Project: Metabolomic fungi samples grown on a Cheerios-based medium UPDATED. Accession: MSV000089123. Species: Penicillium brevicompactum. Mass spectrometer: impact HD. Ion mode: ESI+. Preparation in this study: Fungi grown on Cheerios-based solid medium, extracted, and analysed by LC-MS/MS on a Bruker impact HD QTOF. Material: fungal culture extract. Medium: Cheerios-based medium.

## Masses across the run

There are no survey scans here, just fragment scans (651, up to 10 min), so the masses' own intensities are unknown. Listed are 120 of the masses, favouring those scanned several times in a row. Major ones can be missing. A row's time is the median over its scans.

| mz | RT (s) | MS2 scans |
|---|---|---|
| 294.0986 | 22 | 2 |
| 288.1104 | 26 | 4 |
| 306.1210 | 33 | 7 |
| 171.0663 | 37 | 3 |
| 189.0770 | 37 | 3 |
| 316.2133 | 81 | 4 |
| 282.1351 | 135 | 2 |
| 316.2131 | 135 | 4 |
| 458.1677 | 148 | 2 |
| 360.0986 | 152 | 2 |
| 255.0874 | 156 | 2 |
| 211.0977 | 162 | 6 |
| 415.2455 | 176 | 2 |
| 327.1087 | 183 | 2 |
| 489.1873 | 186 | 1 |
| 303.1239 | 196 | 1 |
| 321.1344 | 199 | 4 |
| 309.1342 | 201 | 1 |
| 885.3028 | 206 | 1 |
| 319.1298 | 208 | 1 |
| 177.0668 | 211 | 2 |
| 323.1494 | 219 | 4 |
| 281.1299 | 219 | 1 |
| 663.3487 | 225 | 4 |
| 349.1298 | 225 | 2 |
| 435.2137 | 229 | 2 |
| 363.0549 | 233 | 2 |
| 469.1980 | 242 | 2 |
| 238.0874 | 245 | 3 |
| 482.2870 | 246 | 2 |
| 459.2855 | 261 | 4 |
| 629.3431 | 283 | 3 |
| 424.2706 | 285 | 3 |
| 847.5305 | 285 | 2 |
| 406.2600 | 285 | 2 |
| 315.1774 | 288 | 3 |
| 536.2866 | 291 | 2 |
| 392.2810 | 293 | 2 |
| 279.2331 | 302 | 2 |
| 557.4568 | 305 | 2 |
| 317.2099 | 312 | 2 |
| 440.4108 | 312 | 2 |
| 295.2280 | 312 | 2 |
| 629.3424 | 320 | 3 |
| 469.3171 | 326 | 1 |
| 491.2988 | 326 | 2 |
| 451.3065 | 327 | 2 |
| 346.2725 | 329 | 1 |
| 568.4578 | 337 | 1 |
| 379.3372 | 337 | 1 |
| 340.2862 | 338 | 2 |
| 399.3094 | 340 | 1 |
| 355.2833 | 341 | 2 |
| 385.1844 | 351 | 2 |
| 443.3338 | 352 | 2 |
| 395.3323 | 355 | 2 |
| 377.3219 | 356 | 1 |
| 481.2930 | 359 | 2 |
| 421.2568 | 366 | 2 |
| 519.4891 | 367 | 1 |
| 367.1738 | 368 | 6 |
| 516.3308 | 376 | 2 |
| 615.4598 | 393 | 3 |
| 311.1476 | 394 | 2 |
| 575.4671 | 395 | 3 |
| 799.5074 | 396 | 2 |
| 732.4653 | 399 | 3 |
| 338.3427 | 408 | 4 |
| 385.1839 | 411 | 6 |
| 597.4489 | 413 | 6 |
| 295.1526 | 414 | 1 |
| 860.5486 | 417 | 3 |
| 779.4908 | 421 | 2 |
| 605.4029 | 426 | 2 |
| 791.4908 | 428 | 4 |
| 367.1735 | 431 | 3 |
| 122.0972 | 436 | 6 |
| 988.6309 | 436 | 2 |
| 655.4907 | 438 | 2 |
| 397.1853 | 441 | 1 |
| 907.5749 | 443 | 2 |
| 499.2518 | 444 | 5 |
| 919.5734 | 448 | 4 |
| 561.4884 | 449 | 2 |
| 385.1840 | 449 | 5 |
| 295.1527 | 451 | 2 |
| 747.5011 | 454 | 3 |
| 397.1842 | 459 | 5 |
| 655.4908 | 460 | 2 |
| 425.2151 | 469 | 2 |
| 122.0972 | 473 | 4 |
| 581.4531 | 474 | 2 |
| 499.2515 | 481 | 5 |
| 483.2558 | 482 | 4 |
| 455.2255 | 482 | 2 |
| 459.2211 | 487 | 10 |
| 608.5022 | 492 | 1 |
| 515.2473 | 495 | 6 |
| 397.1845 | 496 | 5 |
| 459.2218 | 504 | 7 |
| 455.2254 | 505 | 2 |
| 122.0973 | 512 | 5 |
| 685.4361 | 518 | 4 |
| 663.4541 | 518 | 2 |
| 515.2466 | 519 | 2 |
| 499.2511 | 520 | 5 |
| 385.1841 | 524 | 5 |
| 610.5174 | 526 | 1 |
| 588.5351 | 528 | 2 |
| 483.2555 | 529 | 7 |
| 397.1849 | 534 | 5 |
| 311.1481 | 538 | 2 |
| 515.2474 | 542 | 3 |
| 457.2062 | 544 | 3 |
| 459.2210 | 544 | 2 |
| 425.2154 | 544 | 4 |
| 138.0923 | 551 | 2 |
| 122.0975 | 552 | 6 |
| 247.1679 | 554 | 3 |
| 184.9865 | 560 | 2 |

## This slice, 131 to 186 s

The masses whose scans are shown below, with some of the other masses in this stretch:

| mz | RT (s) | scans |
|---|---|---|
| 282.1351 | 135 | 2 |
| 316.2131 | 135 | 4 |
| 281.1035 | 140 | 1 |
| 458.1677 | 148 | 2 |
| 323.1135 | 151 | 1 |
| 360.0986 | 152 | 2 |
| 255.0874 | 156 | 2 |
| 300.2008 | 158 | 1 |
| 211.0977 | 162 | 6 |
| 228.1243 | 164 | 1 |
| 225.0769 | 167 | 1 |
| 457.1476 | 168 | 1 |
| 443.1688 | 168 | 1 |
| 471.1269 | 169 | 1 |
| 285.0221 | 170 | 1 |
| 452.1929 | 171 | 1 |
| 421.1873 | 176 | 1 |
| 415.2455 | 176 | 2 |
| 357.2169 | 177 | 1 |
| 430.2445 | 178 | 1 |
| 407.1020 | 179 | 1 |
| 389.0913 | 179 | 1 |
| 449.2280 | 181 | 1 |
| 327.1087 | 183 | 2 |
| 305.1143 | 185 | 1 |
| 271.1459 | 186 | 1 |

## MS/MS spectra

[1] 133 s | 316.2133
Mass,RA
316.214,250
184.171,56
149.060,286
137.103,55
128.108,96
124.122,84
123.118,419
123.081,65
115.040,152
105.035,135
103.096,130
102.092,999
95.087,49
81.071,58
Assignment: Likely formula C16H29NO5 ([M+H]+, ion C16H30NO5+). (p = 0.89). Likely class: Fatty Acyls.
Ranked candidates for C16H29NO5 [M+H]+:
- COC(=O)CCC(=O)OCCN1C(C)(C)CC(O)CC1(C)C (0.21)
- COC(=O)CCC(=O)OC1CC(C)(C)N(CCO)C(C)(C)C1 (in silico) (0.06)
- none of these (0.73)
Fragment ions:
- 81.071 = C6H9+
- 95.087 = C7H11+
- 102.092 = C5H12NO+
- 105.035 = C7H5O+
- 115.040 = C5H7O3+
- 123.081 = C8H11O+
- 123.118 = C9H15+
- 128.108 = C7H14NO+
- 149.060 = C9H9O2+
- 184.171 = C11H22NO+
- 316.214 = C16H30NO5+ (precursor)

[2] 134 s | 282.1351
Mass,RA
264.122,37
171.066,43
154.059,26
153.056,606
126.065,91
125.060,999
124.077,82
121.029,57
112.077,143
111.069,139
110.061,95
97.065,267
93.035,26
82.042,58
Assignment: Ion formula probably C14H20NO5+. (p = 0.76).
Fragment ions:
- 97.065 = C6H9O+
- 110.061 = C6H8NO+
- 112.077 = C6H10NO+
- 121.029 = C7H5O2+
- 124.077 = C7H10NO+
- 125.060 = C7H9O2+
- 153.056 = C8H9O3+
- 171.066 = C8H11O4+

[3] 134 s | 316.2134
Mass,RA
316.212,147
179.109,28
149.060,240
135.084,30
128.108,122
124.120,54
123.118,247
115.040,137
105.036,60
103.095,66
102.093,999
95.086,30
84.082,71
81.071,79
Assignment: Likely formula C16H29NO5 ([M+H]+, ion C16H30NO5+). (p = 0.89). Likely class: Fatty Acyls.
Ranked candidates for C16H29NO5 [M+H]+:
- COC(=O)CCC(=O)OCCN1C(C)(C)CC(O)CC1(C)C (0.11)
- CC1(C)CC(OC(=O)CCCC(=O)O)CC(C)(C)N1CCO (in silico) (0.03)
- COC(=O)CCC(=O)OC1CC(C)(C)N(CCO)C(C)(C)C1 (in silico) (0.03)
- none of these (0.83)
Fragment ions:
- 81.071 = C6H9+
- 84.082 = C5H10N+
- 102.093 = C5H12NO+
- 115.040 = C5H7O3+
- 123.118 = C9H15+
- 128.108 = C7H14NO+
- 149.060 = C9H9O2+
- 316.212 = C16H30NO5+ (precursor)

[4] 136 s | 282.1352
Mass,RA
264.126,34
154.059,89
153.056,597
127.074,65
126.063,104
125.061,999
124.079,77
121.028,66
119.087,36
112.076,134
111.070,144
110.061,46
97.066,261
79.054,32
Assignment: Ion formula probably C14H20NO5+. (p = 0.76).
Fragment ions:
- 97.066 = C6H9O+
- 110.061 = C6H8NO+
- 112.076 = C6H10NO+
- 121.028 = C7H5O2+
- 125.061 = C7H9O2+
- 153.056 = C8H9O3+

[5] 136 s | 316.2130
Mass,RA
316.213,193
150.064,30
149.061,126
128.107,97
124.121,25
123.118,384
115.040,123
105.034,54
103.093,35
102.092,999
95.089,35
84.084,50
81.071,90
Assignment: Likely formula C16H29NO5 ([M+H]+, ion C16H30NO5+). (p = 0.90). Likely class: Fatty Acyls.
Ranked candidates for C16H29NO5 [M+H]+:
- COC(=O)CCC(=O)OCCN1C(C)(C)CC(O)CC1(C)C (0.11)
- CC1(C)CC(OC(=O)CCCC(=O)O)CC(C)(C)N1CCO (in silico) (0.03)
- COC(=O)CCC(=O)OC1CC(C)(C)N(CCO)C(C)(C)C1 (in silico) (0.03)
- none of these (0.83)
Fragment ions:
- 81.071 = C6H9+
- 102.092 = C5H12NO+
- 105.034 = C7H5O+
- 115.040 = C5H7O3+
- 123.118 = C9H15+
- 128.107 = C7H14NO+
- 149.061 = C9H9O2+
- 316.213 = C16H30NO5+ (precursor)

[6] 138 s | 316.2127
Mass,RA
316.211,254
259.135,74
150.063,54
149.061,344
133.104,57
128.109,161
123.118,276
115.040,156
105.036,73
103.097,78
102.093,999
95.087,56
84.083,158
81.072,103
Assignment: Likely formula C16H29NO5 ([M+H]+, ion C16H30NO5+). (p = 0.88). Likely class: Fatty Acyls.
Ranked candidates for C16H29NO5 [M+H]+:
- COC(=O)CCC(=O)OCCN1C(C)(C)CC(O)CC1(C)C (0.21)
- COC(=O)CCC(=O)OC1CC(C)(C)N(CCO)C(C)(C)C1 (in silico) (0.06)
- none of these (0.73)
Fragment ions:
- 81.072 = C6H9+
- 102.093 = C5H12NO+
- 115.040 = C5H7O3+
- 123.118 = C9H15+
- 149.061 = C9H9O2+
- 316.211 = C16H30NO5+ (precursor)

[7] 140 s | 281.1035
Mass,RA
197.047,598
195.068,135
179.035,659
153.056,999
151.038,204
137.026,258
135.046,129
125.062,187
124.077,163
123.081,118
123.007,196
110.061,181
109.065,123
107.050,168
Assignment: Likely formula C14H16O6 ([M+H]+, ion C14H17O6+). (p = 0.74).
Fragment ions:
- 107.050 = C7H7O+
- 109.065 = C7H9O+
- 123.081 = C8H11O+
- 125.062 = C7H9O2+
- 135.046 = C8H7O2+
- 153.056 = C8H9O3+
- 179.035 = C9H7O4+
- 195.068 = C10H11O4+ (C4H6O2 lost)
- 197.047 = C9H9O5+ (C5H8O lost)

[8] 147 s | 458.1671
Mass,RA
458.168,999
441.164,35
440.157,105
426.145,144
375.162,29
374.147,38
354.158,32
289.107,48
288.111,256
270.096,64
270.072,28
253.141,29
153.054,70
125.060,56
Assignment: Precursor loses H2O to 440.157.

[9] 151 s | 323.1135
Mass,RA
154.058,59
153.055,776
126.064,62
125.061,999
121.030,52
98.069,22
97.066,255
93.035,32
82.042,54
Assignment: C16H19O7+ fits the precursor's mass; [M+H]+ of C16H18O7. Structure not assigned.
Fragment ions:
- 97.066 = C6H9O+
- 121.030 = C7H5O2+
- 125.061 = C7H9O2+
- 153.055 = C8H9O3+

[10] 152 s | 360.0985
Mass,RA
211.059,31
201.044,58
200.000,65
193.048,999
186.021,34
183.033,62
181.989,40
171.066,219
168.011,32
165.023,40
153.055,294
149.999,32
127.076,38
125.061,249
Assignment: Unassigned.

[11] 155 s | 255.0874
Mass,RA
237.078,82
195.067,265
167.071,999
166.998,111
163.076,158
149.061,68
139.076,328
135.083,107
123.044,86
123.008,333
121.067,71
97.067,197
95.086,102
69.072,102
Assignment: Likely formula C12H14O6 ([M+H]+, ion C12H15O6+). (p = 0.90).
Fragment ions:
- 95.086 = C7H11+
- 121.067 = C8H9O+
- 139.076 = C8H11O2+
- 149.061 = C9H9O2+
- 163.076 = C10H11O2+ (C2H4O4 lost)
- 167.071 = C9H11O3+ (C3H4O3 lost)
- 195.067 = C10H11O4+ (C2H4O2 lost)
- 237.078 = C12H13O5+ (H2O lost)

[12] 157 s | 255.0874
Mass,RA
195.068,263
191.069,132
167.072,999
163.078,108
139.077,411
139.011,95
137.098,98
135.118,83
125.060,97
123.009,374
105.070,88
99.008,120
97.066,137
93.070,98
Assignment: Likely formula C12H14O6 ([M+H]+, ion C12H15O6+). (p = 0.91).
Fragment ions:
- 93.070 = C7H9+
- 97.066 = C6H9O+
- 99.008 = C4H3O3+
- 105.070 = C8H9+
- 125.060 = C7H9O2+
- 137.098 = C9H13O+
- 139.077 = C8H11O2+
- 167.072 = C9H11O3+ (C3H4O3 lost)
- 195.068 = C10H11O4+ (C2H4O2 lost)

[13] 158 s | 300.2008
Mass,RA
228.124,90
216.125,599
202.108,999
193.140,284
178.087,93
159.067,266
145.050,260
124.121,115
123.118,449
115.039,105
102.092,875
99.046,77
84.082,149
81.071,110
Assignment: Reads as magnesium adduct ion (MgC12H31NO4Na+). (p = 0.56)

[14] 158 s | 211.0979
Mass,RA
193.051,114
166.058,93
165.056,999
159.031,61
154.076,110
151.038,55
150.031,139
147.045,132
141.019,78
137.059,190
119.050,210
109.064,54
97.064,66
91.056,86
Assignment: Likely formula C11H14O4 ([M+H]+, ion C11H15O4+). This scan alone may not settle the call. (p = 0.77).
Fragment ions:
- 109.064 = C7H9O+
- 119.050 = C8H7O+ (C3H8O3 lost)
- 141.019 = C6H5O4+ (C5H10 lost)
- 147.045 = C9H7O2+
- 165.056 = C9H9O3+ (C2H6O lost)

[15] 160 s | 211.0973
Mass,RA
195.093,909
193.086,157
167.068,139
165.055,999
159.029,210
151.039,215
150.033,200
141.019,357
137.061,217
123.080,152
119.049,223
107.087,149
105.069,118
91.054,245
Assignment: Likely formula C11H14O4 ([M+H]+, ion C11H15O4+). (p = 0.82).
Fragment ions:
- 91.054 = C7H7+
- 105.069 = C8H9+
- 107.087 = C8H11+
- 119.049 = C8H7O+ (C3H8O3 lost)
- 123.080 = C8H11O+ (C3H4O3 lost)
- 141.019 = C6H5O4+ (C5H10 lost)
- 151.039 = C8H7O3+ (C3H8O lost)
- 165.055 = C9H9O3+ (C2H6O lost)
- 193.086 = C11H13O3+ (H2O lost)

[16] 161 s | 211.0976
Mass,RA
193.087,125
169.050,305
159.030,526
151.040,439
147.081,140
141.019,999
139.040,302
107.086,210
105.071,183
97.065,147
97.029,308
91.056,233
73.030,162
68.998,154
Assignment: Likely formula C11H14O4 ([M+H]+, ion C11H15O4+). (p = 0.77).
Fragment ions:
- 68.998 = C3HO2+
- 91.056 = C7H7+
- 97.029 = C5H5O2+
- 97.065 = C6H9O+
- 105.071 = C8H9+
- 107.086 = C8H11+
- 139.040 = C7H7O3+ (C4H8O lost)
- 141.019 = C6H5O4+ (C5H10 lost)
- 147.081 = C10H11O+ (CH2O2 + H2O lost)
- 151.040 = C8H7O3+ (C3H8O lost)
- 169.050 = C8H9O4+ (C3H6 lost)
- 193.087 = C11H13O3+ (H2O lost)

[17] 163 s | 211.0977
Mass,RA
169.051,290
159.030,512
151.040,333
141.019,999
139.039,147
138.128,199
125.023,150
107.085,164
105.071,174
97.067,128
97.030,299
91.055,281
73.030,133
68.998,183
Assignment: Likely formula C11H14O4 ([M+H]+, ion C11H15O4+). (p = 0.77).
Fragment ions:
- 68.998 = C3HO2+
- 73.030 = C3H5O2+
- 91.055 = C7H7+
- 97.030 = C5H5O2+
- 105.071 = C8H9+
- 139.039 = C7H7O3+ (C4H8O lost)
- 141.019 = C6H5O4+ (C5H10 lost)
- 151.040 = C8H7O3+ (C3H8O lost)
- 169.051 = C8H9O4+ (C3H6 lost)

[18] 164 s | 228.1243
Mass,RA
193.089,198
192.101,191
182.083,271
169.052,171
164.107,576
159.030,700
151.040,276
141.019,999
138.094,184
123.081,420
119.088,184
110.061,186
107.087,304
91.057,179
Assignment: Appears at about the same time as scan 14, and the two masses fit one molecule, C11H14O4, as [M+H]+ there and [M+NH4]+ here. That would make the ion C11H18NO4+.
Fragment ions:
- 107.087 = C8H11+
- 110.061 = C6H8NO+
- 123.081 = C8H11O+
- 138.094 = C8H12NO+ (C3H6O3 lost)
- 141.019 = C6H5O4+ (C5H13N lost)
- 151.040 = C8H7O3+
- 164.107 = C10H14NO+ (CH2O2 + H2O lost)
- 182.083 = C9H12NO3+ (C2H6O lost)

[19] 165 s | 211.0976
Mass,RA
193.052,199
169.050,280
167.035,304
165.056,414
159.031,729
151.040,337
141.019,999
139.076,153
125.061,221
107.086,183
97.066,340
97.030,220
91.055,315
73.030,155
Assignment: Likely formula C11H14O4 ([M+H]+, ion C11H15O4+). (p = 0.76).
Fragment ions:
- 73.030 = C3H5O2+
- 91.055 = C7H7+
- 97.030 = C5H5O2+
- 97.066 = C6H9O+
- 107.086 = C8H11+
- 125.061 = C7H9O2+ (C4H6O2 lost)
- 139.076 = C8H11O2+ (C3H4O2 lost)
- 141.019 = C6H5O4+ (C5H10 lost)
- 151.040 = C8H7O3+ (C3H8O lost)
- 165.056 = C9H9O3+ (C2H6O lost)
- 167.035 = C8H7O4+ (C3H8 lost)
- 169.050 = C8H9O4+ (C3H6 lost)

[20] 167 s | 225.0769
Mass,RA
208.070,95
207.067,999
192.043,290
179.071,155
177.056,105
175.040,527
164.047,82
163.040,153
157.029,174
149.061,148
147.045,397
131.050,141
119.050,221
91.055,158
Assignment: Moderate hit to Sinapic acid, COc1cc(C=CC(=O)O)cc(OC)c1O; C11H12O5 as [M+H]+. The formula is firmer than the structure. (Phenylpropanoids and polyketides / Cinnamic acids and derivatives).
Fragment ions:
- 91.055 = C7H7+
- 119.050 = C8H7O+
- 147.045 = C9H7O2+ (C2H6O3 lost)
- 163.040 = C9H7O3+ (C2H6O2 lost)
- 175.040 = C10H7O3+
- 179.071 = C10H11O3+ (CH2O2 lost)
- 207.067 = C11H11O4+ (H2O lost)

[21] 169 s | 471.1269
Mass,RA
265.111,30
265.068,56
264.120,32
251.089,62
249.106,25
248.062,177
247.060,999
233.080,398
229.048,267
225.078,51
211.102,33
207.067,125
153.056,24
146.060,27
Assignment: Elutes with scan 20, and the two masses fit one molecule, C11H12O5, as [M+H]+ there and [2M+Na]+ here. Likely Sinapic acid, COc1cc(C=CC(=O)O)cc(OC)c1O (C11H12O5, [2M+Na]+). (p = 0.72). Likely class: Cinnamic acids and derivatives. Another ion of the same compound would help confirm this.
Fragment ions:
- 207.067 = C11H11O4+
- 225.078 = C11H13O5+
- 229.048 = C11H10NaO4+
- 233.080 = C11H14NaO4+

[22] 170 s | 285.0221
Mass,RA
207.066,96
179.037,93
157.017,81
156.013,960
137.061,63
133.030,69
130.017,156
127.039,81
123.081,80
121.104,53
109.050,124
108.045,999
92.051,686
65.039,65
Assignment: C10H9ClN4O2S, [M+H]+: Sulfachloropyridazine or an isomer (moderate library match). Nc1ccc(S(=O)(=O)Nc2ccc(Cl)nn2)cc1. Compound class: Benzenoids / Benzene and substituted derivatives.
Fragment ions:
- 65.039 = C5H5+
- 92.051 = C6H6N+
- 108.045 = C6H6NO+
- 130.017 = C4H5ClN3+
- 156.013 = C6H6NO2S+

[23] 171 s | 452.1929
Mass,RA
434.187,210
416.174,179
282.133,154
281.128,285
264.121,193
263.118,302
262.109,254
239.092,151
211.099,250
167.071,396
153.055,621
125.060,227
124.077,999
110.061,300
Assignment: Precursor loses 2 H2O to 416.174. Ranked ion formulas (unconfirmed): C22H30NO9+ 0.34.

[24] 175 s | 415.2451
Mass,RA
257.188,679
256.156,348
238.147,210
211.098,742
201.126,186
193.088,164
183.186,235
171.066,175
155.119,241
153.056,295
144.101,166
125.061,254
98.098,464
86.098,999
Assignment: Ion formula probably C20H35N2O7+. (p = 0.59).
Fragment ions:
- 86.098 = C5H12N+
- 98.098 = C6H12N+
- 125.061 = C7H9O2+
- 153.056 = C8H9O3+
- 155.119 = C8H15N2O+
- 171.066 = C8H11O4+
- 183.186 = C11H23N2+
- 193.088 = C11H13O3+
- 201.126 = C9H17N2O3+
- 211.098 = C11H15O4+
- 238.147 = C13H20NO3+
- 256.156 = C13H22NO4+
- 257.188 = C13H25N2O3+

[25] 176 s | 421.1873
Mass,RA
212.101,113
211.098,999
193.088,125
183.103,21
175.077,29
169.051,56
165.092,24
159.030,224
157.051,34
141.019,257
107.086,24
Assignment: Ion formula probably C22H29O8+. (p = 0.75).
Fragment ions:
- 141.019 = C6H5O4+
- 159.030 = C6H7O5+
- 169.051 = C8H9O4+
- 193.088 = C11H13O3+
- 211.098 = C11H15O4+

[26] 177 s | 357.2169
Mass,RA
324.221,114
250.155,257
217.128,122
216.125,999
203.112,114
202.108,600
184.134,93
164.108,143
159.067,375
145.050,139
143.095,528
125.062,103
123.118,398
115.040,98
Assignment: Reads as magnesium adduct ion (MgC17H34N2O2Cl+). (p = 0.51)

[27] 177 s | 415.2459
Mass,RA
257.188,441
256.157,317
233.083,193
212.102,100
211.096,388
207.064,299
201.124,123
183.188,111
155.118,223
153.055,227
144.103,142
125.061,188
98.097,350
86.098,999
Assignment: Ion formula probably C20H35N2O7+. (p = 0.59).
Fragment ions:
- 86.098 = C5H12N+
- 98.097 = C6H12N+
- 125.061 = C7H9O2+
- 144.103 = C7H14NO2+
- 153.055 = C8H9O3+
- 155.118 = C8H15N2O+
- 183.188 = C11H23N2+
- 201.124 = C9H17N2O3+
- 207.064 = C6H11N2O6+
- 211.096 = C11H15O4+
- 256.157 = C13H22NO4+
- 257.188 = C13H25N2O3+

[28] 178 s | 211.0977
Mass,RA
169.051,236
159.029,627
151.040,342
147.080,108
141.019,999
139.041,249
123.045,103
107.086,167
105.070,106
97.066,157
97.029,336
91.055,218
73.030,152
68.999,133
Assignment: Likely formula C11H14O4 ([M+H]+, ion C11H15O4+). (p = 0.78).
Fragment ions:
- 73.030 = C3H5O2+
- 91.055 = C7H7+
- 97.029 = C5H5O2+
- 97.066 = C6H9O+
- 105.070 = C8H9+
- 107.086 = C8H11+
- 139.041 = C7H7O3+ (C4H8O lost)
- 141.019 = C6H5O4+ (C5H10 lost)
- 147.080 = C10H11O+ (CH2O2 + H2O lost)
- 151.040 = C8H7O3+ (C3H8O lost)
- 169.051 = C8H9O4+ (C3H6 lost)

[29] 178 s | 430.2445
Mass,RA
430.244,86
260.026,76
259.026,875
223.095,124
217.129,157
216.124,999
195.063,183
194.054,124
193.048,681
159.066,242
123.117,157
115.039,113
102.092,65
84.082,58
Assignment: Composition C21H36NO8+; not identified further. This scan alone may not settle the call.

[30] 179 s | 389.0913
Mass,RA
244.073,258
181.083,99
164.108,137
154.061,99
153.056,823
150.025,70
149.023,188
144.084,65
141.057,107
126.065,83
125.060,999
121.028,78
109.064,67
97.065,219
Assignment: Ion formula probably C19H17O9+. This scan alone may not settle the call. (p = 0.53).
Fragment ions:
- 97.065 = C6H9O+
- 121.028 = C7H5O2+
- 125.060 = C7H9O2+
- 149.023 = C8H5O3+
- 153.056 = C8H9O3+

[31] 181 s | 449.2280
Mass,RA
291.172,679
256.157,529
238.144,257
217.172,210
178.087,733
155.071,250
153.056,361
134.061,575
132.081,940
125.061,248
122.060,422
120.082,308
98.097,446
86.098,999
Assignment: Small ions: 153.056 C8H9O3+, 132.081 C9H10N+, 120.082 C8H10N+, 98.097 C6H12N+, 86.098 C5H12N+. Often a marker: 120.082 (phenylalanine immonium), 86.098 (leucine or isoleucine immonium); isomers are possible.

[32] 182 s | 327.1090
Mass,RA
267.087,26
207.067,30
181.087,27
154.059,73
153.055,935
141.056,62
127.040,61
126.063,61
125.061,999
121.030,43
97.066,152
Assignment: Likely formula C15H18O8 ([M+H]+, ion C15H19O8+). (p = 0.86).
Fragment ions:
- 97.066 = C6H9O+
- 121.030 = C7H5O2+
- 125.061 = C7H9O2+
- 127.040 = C6H7O3+
- 141.056 = C7H9O3+
- 153.055 = C8H9O3+

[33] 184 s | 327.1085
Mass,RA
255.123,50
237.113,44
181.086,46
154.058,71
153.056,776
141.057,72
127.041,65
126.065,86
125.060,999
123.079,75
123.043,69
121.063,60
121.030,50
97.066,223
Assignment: Likely formula C15H18O8 ([M+H]+, ion C15H19O8+). (p = 0.83).
Fragment ions:
- 97.066 = C6H9O+
- 121.030 = C7H5O2+
- 125.060 = C7H9O2+
- 127.041 = C6H7O3+
- 153.056 = C8H9O3+
- 181.086 = C10H13O3+
- 237.113 = C13H17O4+ (C2H2O4 lost)
- 255.123 = C13H19O5+ (C2O3 lost)

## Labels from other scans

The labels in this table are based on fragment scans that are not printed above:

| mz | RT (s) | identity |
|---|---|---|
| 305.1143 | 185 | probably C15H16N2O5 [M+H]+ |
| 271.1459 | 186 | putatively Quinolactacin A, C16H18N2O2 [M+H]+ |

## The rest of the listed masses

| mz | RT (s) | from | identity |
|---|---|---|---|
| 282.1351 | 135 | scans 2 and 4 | tentatively C14H20NO5+ |
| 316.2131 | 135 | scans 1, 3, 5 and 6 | probably C16H29NO5 [M+H]+ |
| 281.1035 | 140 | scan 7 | probably C14H16O6 [M+H]+ |
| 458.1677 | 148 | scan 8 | unknown |
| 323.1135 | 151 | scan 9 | probably C16H18O7 [M+H]+ |
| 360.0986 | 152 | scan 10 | unknown |
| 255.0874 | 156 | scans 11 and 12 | probably C12H14O6 [M+H]+ |
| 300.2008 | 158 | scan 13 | probably a magnesium adduct ion |
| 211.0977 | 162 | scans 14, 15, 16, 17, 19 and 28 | probably C11H14O4 [M+H]+ |
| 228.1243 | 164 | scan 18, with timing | probably [M+NH4]+ of the molecule that gives 211.0977 (C11H14O4) |
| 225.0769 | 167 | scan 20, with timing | probably [M+H]+ of the molecule that gives 471.1269 (likely Sinapic acid) |
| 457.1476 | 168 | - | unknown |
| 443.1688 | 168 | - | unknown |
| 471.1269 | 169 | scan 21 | likely Sinapic acid, C11H12O5 [2M+Na]+ |
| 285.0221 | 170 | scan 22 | tentatively Sulfachloropyridazine or an isomer, C10H9ClN4O2S [M+H]+, often an added standard |
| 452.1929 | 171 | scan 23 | unknown |
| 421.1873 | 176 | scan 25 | tentatively C22H29O8+ |
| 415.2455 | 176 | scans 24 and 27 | tentatively C20H35N2O7+ |
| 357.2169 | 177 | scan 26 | probably a magnesium adduct ion |
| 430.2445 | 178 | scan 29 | probably C21H36NO8+ |
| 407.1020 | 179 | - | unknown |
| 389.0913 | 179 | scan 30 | tentatively C19H17O9+ |
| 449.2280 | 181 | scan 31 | unknown |
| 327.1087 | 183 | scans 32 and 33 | probably C15H18O8 [M+H]+ |

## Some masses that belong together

- At 162 s, 2 masses probably come from one molecule, C11H14O4: 211.0977 [M+H]+ and 228.1243 [M+NH4]+.
- At 169 s, 2 masses probably come from one molecule, likely Sinapic acid (C11H12O5): 471.1269 [2M+Na]+ and 225.0769 [M+H]+.